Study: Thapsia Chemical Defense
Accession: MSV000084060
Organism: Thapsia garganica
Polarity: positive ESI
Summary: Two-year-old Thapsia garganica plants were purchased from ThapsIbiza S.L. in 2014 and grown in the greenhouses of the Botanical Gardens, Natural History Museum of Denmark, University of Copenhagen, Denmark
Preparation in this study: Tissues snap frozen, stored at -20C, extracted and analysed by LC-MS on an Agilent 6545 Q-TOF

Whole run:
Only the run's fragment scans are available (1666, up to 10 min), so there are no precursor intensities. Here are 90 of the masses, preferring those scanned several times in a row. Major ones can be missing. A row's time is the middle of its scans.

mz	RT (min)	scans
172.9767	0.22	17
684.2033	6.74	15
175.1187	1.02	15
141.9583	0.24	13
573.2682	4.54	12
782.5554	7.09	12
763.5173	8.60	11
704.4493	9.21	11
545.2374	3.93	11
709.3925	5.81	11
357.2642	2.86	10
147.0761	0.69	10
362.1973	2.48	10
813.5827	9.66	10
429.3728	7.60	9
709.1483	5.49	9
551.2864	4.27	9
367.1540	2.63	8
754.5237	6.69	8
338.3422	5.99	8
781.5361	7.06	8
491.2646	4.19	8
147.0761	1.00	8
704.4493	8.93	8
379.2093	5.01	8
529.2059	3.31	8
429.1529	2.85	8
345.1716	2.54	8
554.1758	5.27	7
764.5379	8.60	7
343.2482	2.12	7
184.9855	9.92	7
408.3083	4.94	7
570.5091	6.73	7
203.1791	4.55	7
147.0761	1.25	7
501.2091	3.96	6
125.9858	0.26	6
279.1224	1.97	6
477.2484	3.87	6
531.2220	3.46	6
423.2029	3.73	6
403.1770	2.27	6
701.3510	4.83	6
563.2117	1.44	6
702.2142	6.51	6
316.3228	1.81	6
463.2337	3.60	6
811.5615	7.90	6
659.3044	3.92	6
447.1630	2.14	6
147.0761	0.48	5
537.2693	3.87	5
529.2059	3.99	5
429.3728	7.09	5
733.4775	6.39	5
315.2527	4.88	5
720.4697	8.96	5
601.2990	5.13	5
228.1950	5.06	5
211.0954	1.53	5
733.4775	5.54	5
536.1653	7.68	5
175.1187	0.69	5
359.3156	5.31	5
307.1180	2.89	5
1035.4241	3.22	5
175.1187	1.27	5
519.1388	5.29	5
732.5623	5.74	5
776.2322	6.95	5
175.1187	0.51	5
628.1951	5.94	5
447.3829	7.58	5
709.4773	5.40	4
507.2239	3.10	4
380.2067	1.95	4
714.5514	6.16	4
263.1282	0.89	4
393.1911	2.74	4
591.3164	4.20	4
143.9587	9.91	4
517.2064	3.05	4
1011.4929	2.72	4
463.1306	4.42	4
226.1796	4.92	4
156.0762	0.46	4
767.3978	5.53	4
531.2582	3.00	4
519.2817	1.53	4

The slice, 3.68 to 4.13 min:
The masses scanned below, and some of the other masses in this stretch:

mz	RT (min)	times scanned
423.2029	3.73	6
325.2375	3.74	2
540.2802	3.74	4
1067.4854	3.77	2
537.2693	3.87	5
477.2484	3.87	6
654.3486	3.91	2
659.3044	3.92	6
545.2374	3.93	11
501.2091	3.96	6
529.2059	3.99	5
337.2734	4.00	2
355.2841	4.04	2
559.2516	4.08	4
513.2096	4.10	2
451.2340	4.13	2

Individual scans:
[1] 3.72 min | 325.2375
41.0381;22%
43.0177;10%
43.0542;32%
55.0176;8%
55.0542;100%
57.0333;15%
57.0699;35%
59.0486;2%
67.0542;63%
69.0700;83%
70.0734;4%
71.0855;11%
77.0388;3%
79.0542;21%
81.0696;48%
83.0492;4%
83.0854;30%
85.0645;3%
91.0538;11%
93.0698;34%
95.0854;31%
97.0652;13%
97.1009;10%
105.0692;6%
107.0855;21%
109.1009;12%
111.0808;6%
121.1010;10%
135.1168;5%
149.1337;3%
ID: Composition C19H33O4+; not identified further. Confidence 0.99.
Fragment ions: 41.0381 = C3H5+; 43.0177 = C2H3O+; 43.0542 = C3H7+; 55.0176 = C3H3O+; 55.0542 = C4H7+; 57.0333 = C3H5O+; 57.0699 = C4H9+; 67.0542 = C5H7+; 69.0700 = C5H9+; 71.0855 = C5H11+; 79.0542 = C6H7+; 81.0696 = C6H9+; 83.0854 = C6H11+; 91.0538 = C7H7+; 93.0698 = C7H9+; 95.0854 = C7H11+; 97.0652 = C6H9O+; 97.1009 = C7H13+; 105.0692 = C8H9+; 107.0855 = C8H11+; 109.1009 = C8H13+; 111.0808 = C7H11O+; 121.1010 = C9H13+; 135.1168 = C10H15+

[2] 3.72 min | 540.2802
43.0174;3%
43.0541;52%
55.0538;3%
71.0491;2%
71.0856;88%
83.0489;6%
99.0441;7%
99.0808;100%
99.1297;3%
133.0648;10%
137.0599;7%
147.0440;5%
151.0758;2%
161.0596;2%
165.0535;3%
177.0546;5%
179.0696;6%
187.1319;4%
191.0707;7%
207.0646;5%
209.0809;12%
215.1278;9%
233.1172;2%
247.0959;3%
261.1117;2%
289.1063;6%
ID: [M+NH4]+ of C27H38O10; a weak lead is Neohelmanthicin C, CC=C(C)C(=O)OC(c1cc(OC)c2c(c1)OCO2)C(C)OC(=O)C(C)(O)C(C)OC(=O)CCCCC or something close to it. Confidence 0.51. Class: Benzodioxoles.
Possible structures for C27H38O10 [M+NH4]+ (probability): Neohelmanthicin C, CC=C(C)C(=O)OC(c1cc(OC)c2c(c1)OCO2)C(C)OC(=O)C(C)(O)C(C)OC(=O)CCCCC, p=0.33; none of these, p=0.67
Fragment ions: 43.0541 = C3H7+; 71.0856 = C5H11+; 83.0489 = C5H7O+; 99.0441 = C5H7O2+; 99.0808 = C6H11O+; 133.0648 = C9H9O+; 137.0599 = C8H9O2+; 147.0440 = C9H7O2+; 177.0546 = C10H9O3+; 179.0696 = C10H11O3+; 191.0707 = C11H11O3+; 207.0646 = C11H11O4+; 209.0809 = C11H13O4+; 215.1278 = C11H19O4+; 289.1063 = C16H17O5+

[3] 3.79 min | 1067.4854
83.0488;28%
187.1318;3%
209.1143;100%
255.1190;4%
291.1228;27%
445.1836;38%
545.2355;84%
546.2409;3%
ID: Comes out with scan 2, and together they fit one molecule, C27H38O10, as [M+NH4]+ there and [2M+Na]+ here. So this ion is probably C54H76NaO20+.
Fragment ions: 83.0488 = C5H7O+; 209.1143 = C10H18NaO3+; 291.1228 = C16H19O5+

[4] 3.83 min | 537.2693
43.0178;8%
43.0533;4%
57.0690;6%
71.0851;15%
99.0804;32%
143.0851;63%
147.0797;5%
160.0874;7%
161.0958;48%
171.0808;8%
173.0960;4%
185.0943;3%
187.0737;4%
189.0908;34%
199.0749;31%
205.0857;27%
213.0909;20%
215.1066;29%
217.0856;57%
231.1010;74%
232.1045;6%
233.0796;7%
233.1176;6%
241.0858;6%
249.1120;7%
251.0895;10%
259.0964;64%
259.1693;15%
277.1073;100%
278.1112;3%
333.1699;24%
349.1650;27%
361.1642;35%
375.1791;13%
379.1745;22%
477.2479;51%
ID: C28H41O10+; most likely C28H40O10 as [M+H]+. No structure assigned. Confidence 0.96.
Fragment ions: 43.0178 = C2H3O+; 57.0690 = C4H9+; 71.0851 = C5H11+; 99.0804 = C6H11O+; 143.0851 = C11H11+; 147.0797 = C10H11O+; 161.0958 = C11H13O+; 171.0808 = C12H11O+; 173.0960 = C12H13O+; 189.0908 = C12H13O2+; 199.0749 = C13H11O2+; 205.0857 = C12H13O3+; 213.0909 = C14H13O2+; 215.1066 = C14H15O2+; 217.0856 = C13H13O3+; 231.1010 = C14H15O3+; 233.0796 = C13H13O4+; 233.1176 = C14H17O3+; 241.0858 = C15H13O3+; 249.1120 = C14H17O4+; 259.0964 = C15H15O4+; 259.1693 = C17H23O2+; 277.1073 = C15H17O5+; 333.1699 = C19H25O5+; 349.1650 = C19H25O6+; 361.1642 = C20H25O6+; 375.1791 = C21H27O6+; 379.1745 = C20H27O7+; 477.2479 = C26H37O8+ (C2H4O2 lost)

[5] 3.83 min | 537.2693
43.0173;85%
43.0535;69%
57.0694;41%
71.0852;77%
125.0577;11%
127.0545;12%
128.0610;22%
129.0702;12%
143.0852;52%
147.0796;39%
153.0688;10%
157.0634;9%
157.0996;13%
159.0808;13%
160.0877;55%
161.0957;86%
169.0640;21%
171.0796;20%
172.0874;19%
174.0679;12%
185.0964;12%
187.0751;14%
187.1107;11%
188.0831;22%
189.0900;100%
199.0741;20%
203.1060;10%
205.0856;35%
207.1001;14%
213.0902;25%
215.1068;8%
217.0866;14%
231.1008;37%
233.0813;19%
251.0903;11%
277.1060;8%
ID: Composition C28H41O10+; not identified further. Confidence 0.93.
Fragment ions: 43.0173 = C2H3O+; 43.0535 = C3H7+; 57.0694 = C4H9+; 71.0852 = C5H11+; 127.0545 = C10H7+; 128.0610 = C10H8+•; 129.0702 = C10H9+; 143.0852 = C11H11+; 147.0796 = C10H11O+; 153.0688 = C12H9+; 159.0808 = C11H11O+; 160.0877 = C11H12O+•; 161.0957 = C11H13O+; 169.0640 = C12H9O+; 171.0796 = C12H11O+; 172.0874 = C12H12O+•; 174.0679 = C11H10O2+•; 185.0964 = C13H13O+; 187.0751 = C12H11O2+; 187.1107 = C13H15O+; 188.0831 = C12H12O2+•; 189.0900 = C12H13O2+; 199.0741 = C13H11O2+; 203.1060 = C13H15O2+; 205.0856 = C12H13O3+; 207.1001 = C12H15O3+; 213.0902 = C14H13O2+; 215.1068 = C14H15O2+; 217.0866 = C13H13O3+; 231.1008 = C14H15O3+; 233.0813 = C13H13O4+; 251.0903 = C13H15O5+; 277.1060 = C15H17O5+

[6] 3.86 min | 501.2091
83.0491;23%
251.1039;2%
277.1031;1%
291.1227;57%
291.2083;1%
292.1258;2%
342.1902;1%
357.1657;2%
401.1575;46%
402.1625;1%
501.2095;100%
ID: C25H34NaO9+; most likely C25H34O9 as [M+Na]+. No structure assigned. Confidence 0.98. Class: Prenol lipids.
Possible structures for C25H34O9 [M+Na]+ (probability): C=C1C(=O)OC2CC(CO)CCC=C(C(=O)OC)C(OC(=O)C(C)C)C(OC(=O)C(C)=CC)C12 (in silico), p=0.12; none of these, p=0.88
Fragment ions: 83.0491 = C5H7O+; 251.1039 = C15H16NaO2+; 291.1227 = C16H19O5+; 501.2095 = C25H34NaO9+ (precursor)

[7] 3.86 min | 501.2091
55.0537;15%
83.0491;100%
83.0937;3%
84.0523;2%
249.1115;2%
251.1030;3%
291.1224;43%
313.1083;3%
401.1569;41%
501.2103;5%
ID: C25H34NaO9+; most likely C25H34O9 as [M+Na]+. No structure assigned. Confidence 0.99. Class: Prenol lipids.
Possible structures for C25H34O9 [M+Na]+ (probability): C=C1C(=O)OC2CC(CO)CCC=C(C(=O)OC)C(OC(=O)C(C)C)C(OC(=O)C(C)=CC)C12 (in silico), p=0.12; none of these, p=0.88
Fragment ions: 55.0537 = C4H7+; 83.0491 = C5H7O+; 291.1224 = C16H19O5+; 501.2103 = C25H34NaO9+ (precursor)

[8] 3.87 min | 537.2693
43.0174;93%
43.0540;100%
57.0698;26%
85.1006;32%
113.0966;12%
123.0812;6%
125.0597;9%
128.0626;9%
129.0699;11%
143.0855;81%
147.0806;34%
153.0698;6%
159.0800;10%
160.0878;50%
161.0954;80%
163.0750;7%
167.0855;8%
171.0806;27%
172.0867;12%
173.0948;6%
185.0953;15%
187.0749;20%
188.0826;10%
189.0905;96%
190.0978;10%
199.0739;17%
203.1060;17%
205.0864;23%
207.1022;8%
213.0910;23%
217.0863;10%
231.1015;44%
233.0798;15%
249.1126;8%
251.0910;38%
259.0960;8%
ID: Composition C28H41O10+; not identified further. Confidence 0.93.
Fragment ions: 43.0174 = C2H3O+; 43.0540 = C3H7+; 57.0698 = C4H9+; 85.1006 = C6H13+; 113.0966 = C7H13O+; 123.0812 = C8H11O+; 125.0597 = C7H9O2+; 129.0699 = C10H9+; 143.0855 = C11H11+; 147.0806 = C10H11O+; 153.0698 = C12H9+; 159.0800 = C11H11O+; 160.0878 = C11H12O+•; 161.0954 = C11H13O+; 163.0750 = C10H11O2+; 167.0855 = C13H11+; 171.0806 = C12H11O+; 185.0953 = C13H13O+; 187.0749 = C12H11O2+; 189.0905 = C12H13O2+; 199.0739 = C13H11O2+; 203.1060 = C13H15O2+; 205.0864 = C12H13O3+; 207.1022 = C12H15O3+; 213.0910 = C14H13O2+; 217.0863 = C13H13O3+; 231.1015 = C14H15O3+; 233.0798 = C13H13O4+; 249.1126 = C14H17O4+; 251.0910 = C13H15O5+; 259.0960 = C15H15O4+

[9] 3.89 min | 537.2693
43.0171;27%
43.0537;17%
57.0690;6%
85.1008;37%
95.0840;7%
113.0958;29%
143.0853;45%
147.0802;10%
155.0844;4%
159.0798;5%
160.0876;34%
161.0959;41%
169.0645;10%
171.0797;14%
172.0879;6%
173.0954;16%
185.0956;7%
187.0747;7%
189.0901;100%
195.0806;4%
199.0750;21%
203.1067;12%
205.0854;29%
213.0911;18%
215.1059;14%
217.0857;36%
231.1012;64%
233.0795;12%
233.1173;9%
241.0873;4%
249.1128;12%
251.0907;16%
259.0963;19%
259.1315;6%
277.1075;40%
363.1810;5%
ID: C28H41O10+; most likely C28H40O10 as [M+H]+. No structure assigned. Confidence 0.91.
Fragment ions: 43.0171 = C2H3O+; 43.0537 = C3H7+; 57.0690 = C4H9+; 85.1008 = C6H13+; 113.0958 = C7H13O+; 143.0853 = C11H11+; 147.0802 = C10H11O+; 155.0844 = C12H11+; 159.0798 = C11H11O+; 160.0876 = C11H12O+•; 161.0959 = C11H13O+; 169.0645 = C12H9O+; 171.0797 = C12H11O+; 173.0954 = C12H13O+; 185.0956 = C13H13O+; 187.0747 = C12H11O2+; 189.0901 = C12H13O2+; 195.0806 = C14H11O+; 199.0750 = C13H11O2+; 203.1067 = C13H15O2+; 205.0854 = C12H13O3+; 213.0911 = C14H13O2+; 215.1059 = C14H15O2+; 217.0857 = C13H13O3+; 231.1012 = C14H15O3+; 233.0795 = C13H13O4+; 233.1173 = C14H17O3+; 249.1128 = C14H17O4+; 251.0907 = C13H15O5+; 259.0963 = C15H15O4+; 259.1315 = C16H19O3+; 277.1075 = C15H17O5+; 363.1810 = C20H27O6+

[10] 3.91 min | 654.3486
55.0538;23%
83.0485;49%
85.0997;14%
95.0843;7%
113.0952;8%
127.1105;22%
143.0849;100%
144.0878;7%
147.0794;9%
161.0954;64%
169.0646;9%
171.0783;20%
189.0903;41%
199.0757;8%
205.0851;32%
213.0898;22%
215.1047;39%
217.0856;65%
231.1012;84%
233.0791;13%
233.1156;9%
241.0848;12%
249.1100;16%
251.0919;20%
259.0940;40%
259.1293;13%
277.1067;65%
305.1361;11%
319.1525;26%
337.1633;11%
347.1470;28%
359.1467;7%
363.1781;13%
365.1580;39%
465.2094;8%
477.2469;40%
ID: C33H52NO12+; most likely C33H48O12 as [M+NH4]+. No structure assigned. Confidence 0.93. Class: Carboxylic acids and derivatives.
Possible structures for C33H48O12 [M+NH4]+ (probability): CC=C(C)C(=O)OC1C(C)=C2C(C1OC(=O)CCCCCC)C(C)(OC(C)=O)CC(OC(=O)CCC)C1(O)C2OC(=O)C1(C)O (in silico), p=0.13; CC=C(C)C(=O)OC1C(C)=C2C(C1OC(=O)CCCCCCC)C(C)(OC(C)=O)CC(OC(=O)CC)C1(O)C2OC(=O)C1(C)O, p=0.07; CC=C(C)C(=O)OC1C(C)=C2C(C1OC(=O)CCCCC)C(C)(OC(C)=O)CC(OC(=O)CCC)C1(O)C2OC2OCOC21C, p=0.03; none of these, p=0.77
Fragment ions: 55.0538 = C4H7+; 83.0485 = C5H7O+; 113.0952 = C7H13O+; 127.1105 = C8H15O+; 143.0849 = C11H11+; 147.0794 = C10H11O+; 161.0954 = C11H13O+; 169.0646 = C12H9O+; 189.0903 = C12H13O2+; 199.0757 = C13H11O2+; 205.0851 = C12H13O3+; 213.0898 = C14H13O2+; 217.0856 = C13H13O3+; 231.1012 = C14H15O3+; 233.1156 = C14H17O3+; 241.0848 = C15H13O3+; 251.0919 = C13H15O5+; 277.1067 = C15H17O5+; 319.1525 = C18H23O5+; 337.1633 = C18H25O6+; 347.1470 = C19H23O6+; 359.1467 = C20H23O6+; 363.1781 = C20H27O6+; 365.1580 = C19H25O7+; 465.2094 = C24H33O9+; 477.2469 = C26H37O8+

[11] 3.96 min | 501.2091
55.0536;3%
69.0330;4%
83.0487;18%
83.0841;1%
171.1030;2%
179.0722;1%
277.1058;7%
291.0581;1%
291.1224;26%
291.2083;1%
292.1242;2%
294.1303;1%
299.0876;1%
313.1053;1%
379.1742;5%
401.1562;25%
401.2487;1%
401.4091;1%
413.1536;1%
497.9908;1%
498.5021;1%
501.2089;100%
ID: C25H34NaO9+; most likely C25H34O9 as [M+Na]+. No structure assigned. Confidence 0.98. Class: Prenol lipids.
Possible structures for C25H34O9 [M+Na]+ (probability): C=C1C(=O)OC2CC(CO)CCC=C(C(=O)OC)C(OC(=O)C(C)C)C(OC(=O)C(C)=CC)C12 (in silico), p=0.12; none of these, p=0.88
Fragment ions: 55.0536 = C4H7+; 69.0330 = C4H5O+; 83.0487 = C5H7O+; 277.1058 = C15H17O5+; 291.1224 = C16H19O5+; 379.1742 = C20H27O7+; 401.1562 = C20H26NaO7+; 501.2089 = C25H34NaO9+ (precursor)

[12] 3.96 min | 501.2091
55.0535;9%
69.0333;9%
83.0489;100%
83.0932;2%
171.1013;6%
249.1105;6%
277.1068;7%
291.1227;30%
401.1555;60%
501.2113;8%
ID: C25H34NaO9+; most likely C25H34O9 as [M+Na]+. No structure assigned. Confidence 0.99. Class: Prenol lipids.
Possible structures for C25H34O9 [M+Na]+ (probability): C=C1C(=O)OC2CC(CO)CCC=C(C(=O)OC)C(OC(=O)C(C)C)C(OC(=O)C(C)=CC)C12 (in silico), p=0.12; none of these, p=0.88
Fragment ions: 55.0535 = C4H7+; 69.0333 = C4H5O+; 83.0489 = C5H7O+; 171.1013 = C9H15O3+; 277.1068 = C15H17O5+; 291.1227 = C16H19O5+; 401.1555 = C20H26NaO7+; 501.2113 = C25H34NaO9+ (precursor)

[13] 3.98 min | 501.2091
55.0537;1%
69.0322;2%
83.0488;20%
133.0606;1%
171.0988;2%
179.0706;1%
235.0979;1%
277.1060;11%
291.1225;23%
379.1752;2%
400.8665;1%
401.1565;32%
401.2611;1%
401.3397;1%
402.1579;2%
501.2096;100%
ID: C25H34NaO9+; most likely C25H34O9 as [M+Na]+. No structure assigned. Confidence 0.99. Class: Prenol lipids.
Possible structures for C25H34O9 [M+Na]+ (probability): C=C1C(=O)OC2CC(CO)CCC=C(C(=O)OC)C(OC(=O)C(C)C)C(OC(=O)C(C)=CC)C12 (in silico), p=0.12; none of these, p=0.88
Fragment ions: 55.0537 = C4H7+; 83.0488 = C5H7O+; 171.0988 = C7H16NaO3+; 179.0706 = C10H11O3+; 277.1060 = C15H17O5+; 291.1225 = C16H19O5+; 379.1752 = C20H27O7+; 401.1565 = C20H26NaO7+; 501.2096 = C25H34NaO9+ (precursor)

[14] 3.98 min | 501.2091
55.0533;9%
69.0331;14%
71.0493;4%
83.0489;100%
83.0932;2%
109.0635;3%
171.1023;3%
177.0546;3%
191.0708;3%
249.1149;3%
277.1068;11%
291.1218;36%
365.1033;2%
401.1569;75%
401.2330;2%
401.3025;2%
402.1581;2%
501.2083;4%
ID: C25H34NaO9+; most likely C25H34O9 as [M+Na]+. No structure assigned. Confidence 0.98. Class: Prenol lipids.
Possible structures for C25H34O9 [M+Na]+ (probability): C=C1C(=O)OC2CC(CO)CCC=C(C(=O)OC)C(OC(=O)C(C)C)C(OC(=O)C(C)=CC)C12 (in silico), p=0.12; none of these, p=0.88
Fragment ions: 55.0533 = C4H7+; 69.0331 = C4H5O+; 83.0489 = C5H7O+; 277.1068 = C15H17O5+; 291.1218 = C16H19O5+; 501.2083 = C25H34NaO9+ (precursor)

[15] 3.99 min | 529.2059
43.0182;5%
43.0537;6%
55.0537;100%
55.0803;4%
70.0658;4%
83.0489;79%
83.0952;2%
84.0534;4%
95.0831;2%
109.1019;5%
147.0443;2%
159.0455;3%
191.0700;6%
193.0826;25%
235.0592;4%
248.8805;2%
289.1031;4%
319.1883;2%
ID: Tentatively Neohelmanthicin A, CC=C(C)C(=O)OC(c1cc(OC)c2c(c1)OCO2)C(C)OC(=O)C(C)(O)C(C)OC(=O)C(C)=CC (C26H34O10, [M+Na]+). Confidence 0.58.
Possible structures for C26H34O10 [M+Na]+ (probability): Neohelmanthicin A, CC=C(C)C(=O)OC(c1cc(OC)c2c(c1)OCO2)C(C)OC(=O)C(C)(O)C(C)OC(=O)C(C)=CC, p=0.58; none of these, p=0.42
Fragment ions: 43.0182 = C2H3O+; 43.0537 = C3H7+; 55.0537 = C4H7+; 83.0489 = C5H7O+; 109.1019 = C8H13+; 191.0700 = C11H11O3+; 193.0826 = C9H14NaO3+

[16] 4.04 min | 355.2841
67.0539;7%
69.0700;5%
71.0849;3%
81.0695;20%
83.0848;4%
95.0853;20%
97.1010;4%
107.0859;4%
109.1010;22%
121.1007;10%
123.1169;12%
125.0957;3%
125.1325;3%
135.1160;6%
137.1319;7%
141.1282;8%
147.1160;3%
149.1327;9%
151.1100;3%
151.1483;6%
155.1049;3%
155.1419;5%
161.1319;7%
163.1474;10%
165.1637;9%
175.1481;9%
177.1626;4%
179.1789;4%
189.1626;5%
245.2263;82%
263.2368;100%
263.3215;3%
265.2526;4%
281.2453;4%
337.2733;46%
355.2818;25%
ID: [M+H]+ of MG 18:2, C21H38O4; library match, given at the level the spectrum supports. Class: monoacylglycerol.
Fragment ions: 81.0695 = C6H9+; 83.0848 = C6H11+; 95.0853 = C7H11+; 97.1010 = C7H13+; 107.0859 = C8H11+; 109.1010 = C8H13+; 121.1007 = C9H13+; 123.1169 = C9H15+; 125.1325 = C9H17+; 135.1160 = C10H15+; 137.1319 = C10H17+; 147.1160 = C11H15+; 149.1327 = C11H17+; 151.1483 = C11H19+; 155.1419 = C10H19O+; 161.1319 = C12H17+; 163.1474 = C12H19+; 165.1637 = C12H21+; 175.1481 = C13H19+; 177.1626 = C13H21+; 179.1789 = C13H23+; 189.1626 = C14H21+; 245.2263 = C18H29+; 263.2368 = C18H31O+ (C3H8O3 lost); 265.2526 = C18H33O+ (C3H6O3 lost); 337.2733 = C21H37O3+ (H2O lost); 355.2818 = C21H39O4+ (precursor)

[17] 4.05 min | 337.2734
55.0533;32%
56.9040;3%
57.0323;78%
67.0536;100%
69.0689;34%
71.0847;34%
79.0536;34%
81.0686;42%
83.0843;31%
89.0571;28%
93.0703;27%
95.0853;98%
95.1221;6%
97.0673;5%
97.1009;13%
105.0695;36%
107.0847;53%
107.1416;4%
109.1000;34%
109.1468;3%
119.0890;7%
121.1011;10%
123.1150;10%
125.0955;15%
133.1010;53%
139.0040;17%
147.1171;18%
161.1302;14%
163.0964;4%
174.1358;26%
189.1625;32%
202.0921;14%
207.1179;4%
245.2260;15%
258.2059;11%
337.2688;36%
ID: Appears at about the same time as scan 16, and together they fit one molecule, C21H38O4, as [M+H]+ there and [M+H-H2O]+ here. So this ion is probably C21H37O3+.
Fragment ions: 55.0533 = C4H7+; 67.0536 = C5H7+; 69.0689 = C5H9+; 71.0847 = C5H11+; 79.0536 = C6H7+; 93.0703 = C7H9+; 95.0853 = C7H11+; 97.1009 = C7H13+; 105.0695 = C8H9+; 107.0847 = C8H11+; 109.1000 = C8H13+; 121.1011 = C9H13+; 125.0955 = C8H13O+; 133.1010 = C10H13+; 147.1171 = C11H15+; 189.1625 = C14H21+; 245.2260 = C18H29+ (C3H8O3 lost)

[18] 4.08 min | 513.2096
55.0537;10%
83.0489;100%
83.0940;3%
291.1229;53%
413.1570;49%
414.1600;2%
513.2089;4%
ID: C26H34NaO9+; most likely C26H34O9 as [M+Na]+. No structure assigned. Confidence 0.96. Class: Benzodioxoles.
Fragment ions: 55.0537 = C4H7+; 83.0489 = C5H7O+; 291.1229 = C16H19O5+; 513.2089 = C26H34NaO9+ (precursor)

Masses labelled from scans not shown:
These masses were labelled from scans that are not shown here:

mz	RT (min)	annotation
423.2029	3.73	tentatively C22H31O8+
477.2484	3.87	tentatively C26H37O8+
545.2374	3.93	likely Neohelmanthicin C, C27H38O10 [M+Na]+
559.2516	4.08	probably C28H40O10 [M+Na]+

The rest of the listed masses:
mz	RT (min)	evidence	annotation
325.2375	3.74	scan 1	C19H33O4+
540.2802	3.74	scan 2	tentatively Neohelmanthicin C or an isomer, C27H38O10 [M+NH4]+
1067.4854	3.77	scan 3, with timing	probably [2M+Na]+ of the molecule that gives 540.2802 (tentatively Neohelmanthicin C or an isomer)
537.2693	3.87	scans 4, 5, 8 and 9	probably C28H40O10 [M+H]+
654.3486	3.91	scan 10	probably C33H48O12 [M+NH4]+
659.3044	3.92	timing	probably [M+Na]+ of the molecule that gives 654.3486 (C33H48O12)
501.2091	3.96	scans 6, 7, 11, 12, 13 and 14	probably C25H34O9 [M+Na]+
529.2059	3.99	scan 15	tentatively Neohelmanthicin A, C26H34O10 [M+Na]+
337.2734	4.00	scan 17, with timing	probably [M+H-H2O]+ of the molecule that gives 355.2841 (putatively MG 18:2)
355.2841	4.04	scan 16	putatively MG 18:2, C21H38O4 [M+H]+
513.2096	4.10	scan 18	probably C26H34O9 [M+Na]+
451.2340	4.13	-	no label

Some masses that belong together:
- At 3.74 min, 2 masses probably come from one molecule, tentatively Neohelmanthicin C or an isomer (C27H38O10): 540.2802 [M+NH4]+ and 1067.4854 [2M+Na]+.
- At 3.91 min, 2 masses probably come from one molecule, C33H48O12: 654.3486 [M+NH4]+ and 659.3044 [M+Na]+.
- At 4.04 min, 2 masses probably come from one molecule, putatively MG 18:2 (C21H38O4): 355.2841 [M+H]+ and 337.2734 [M+H-H2O]+.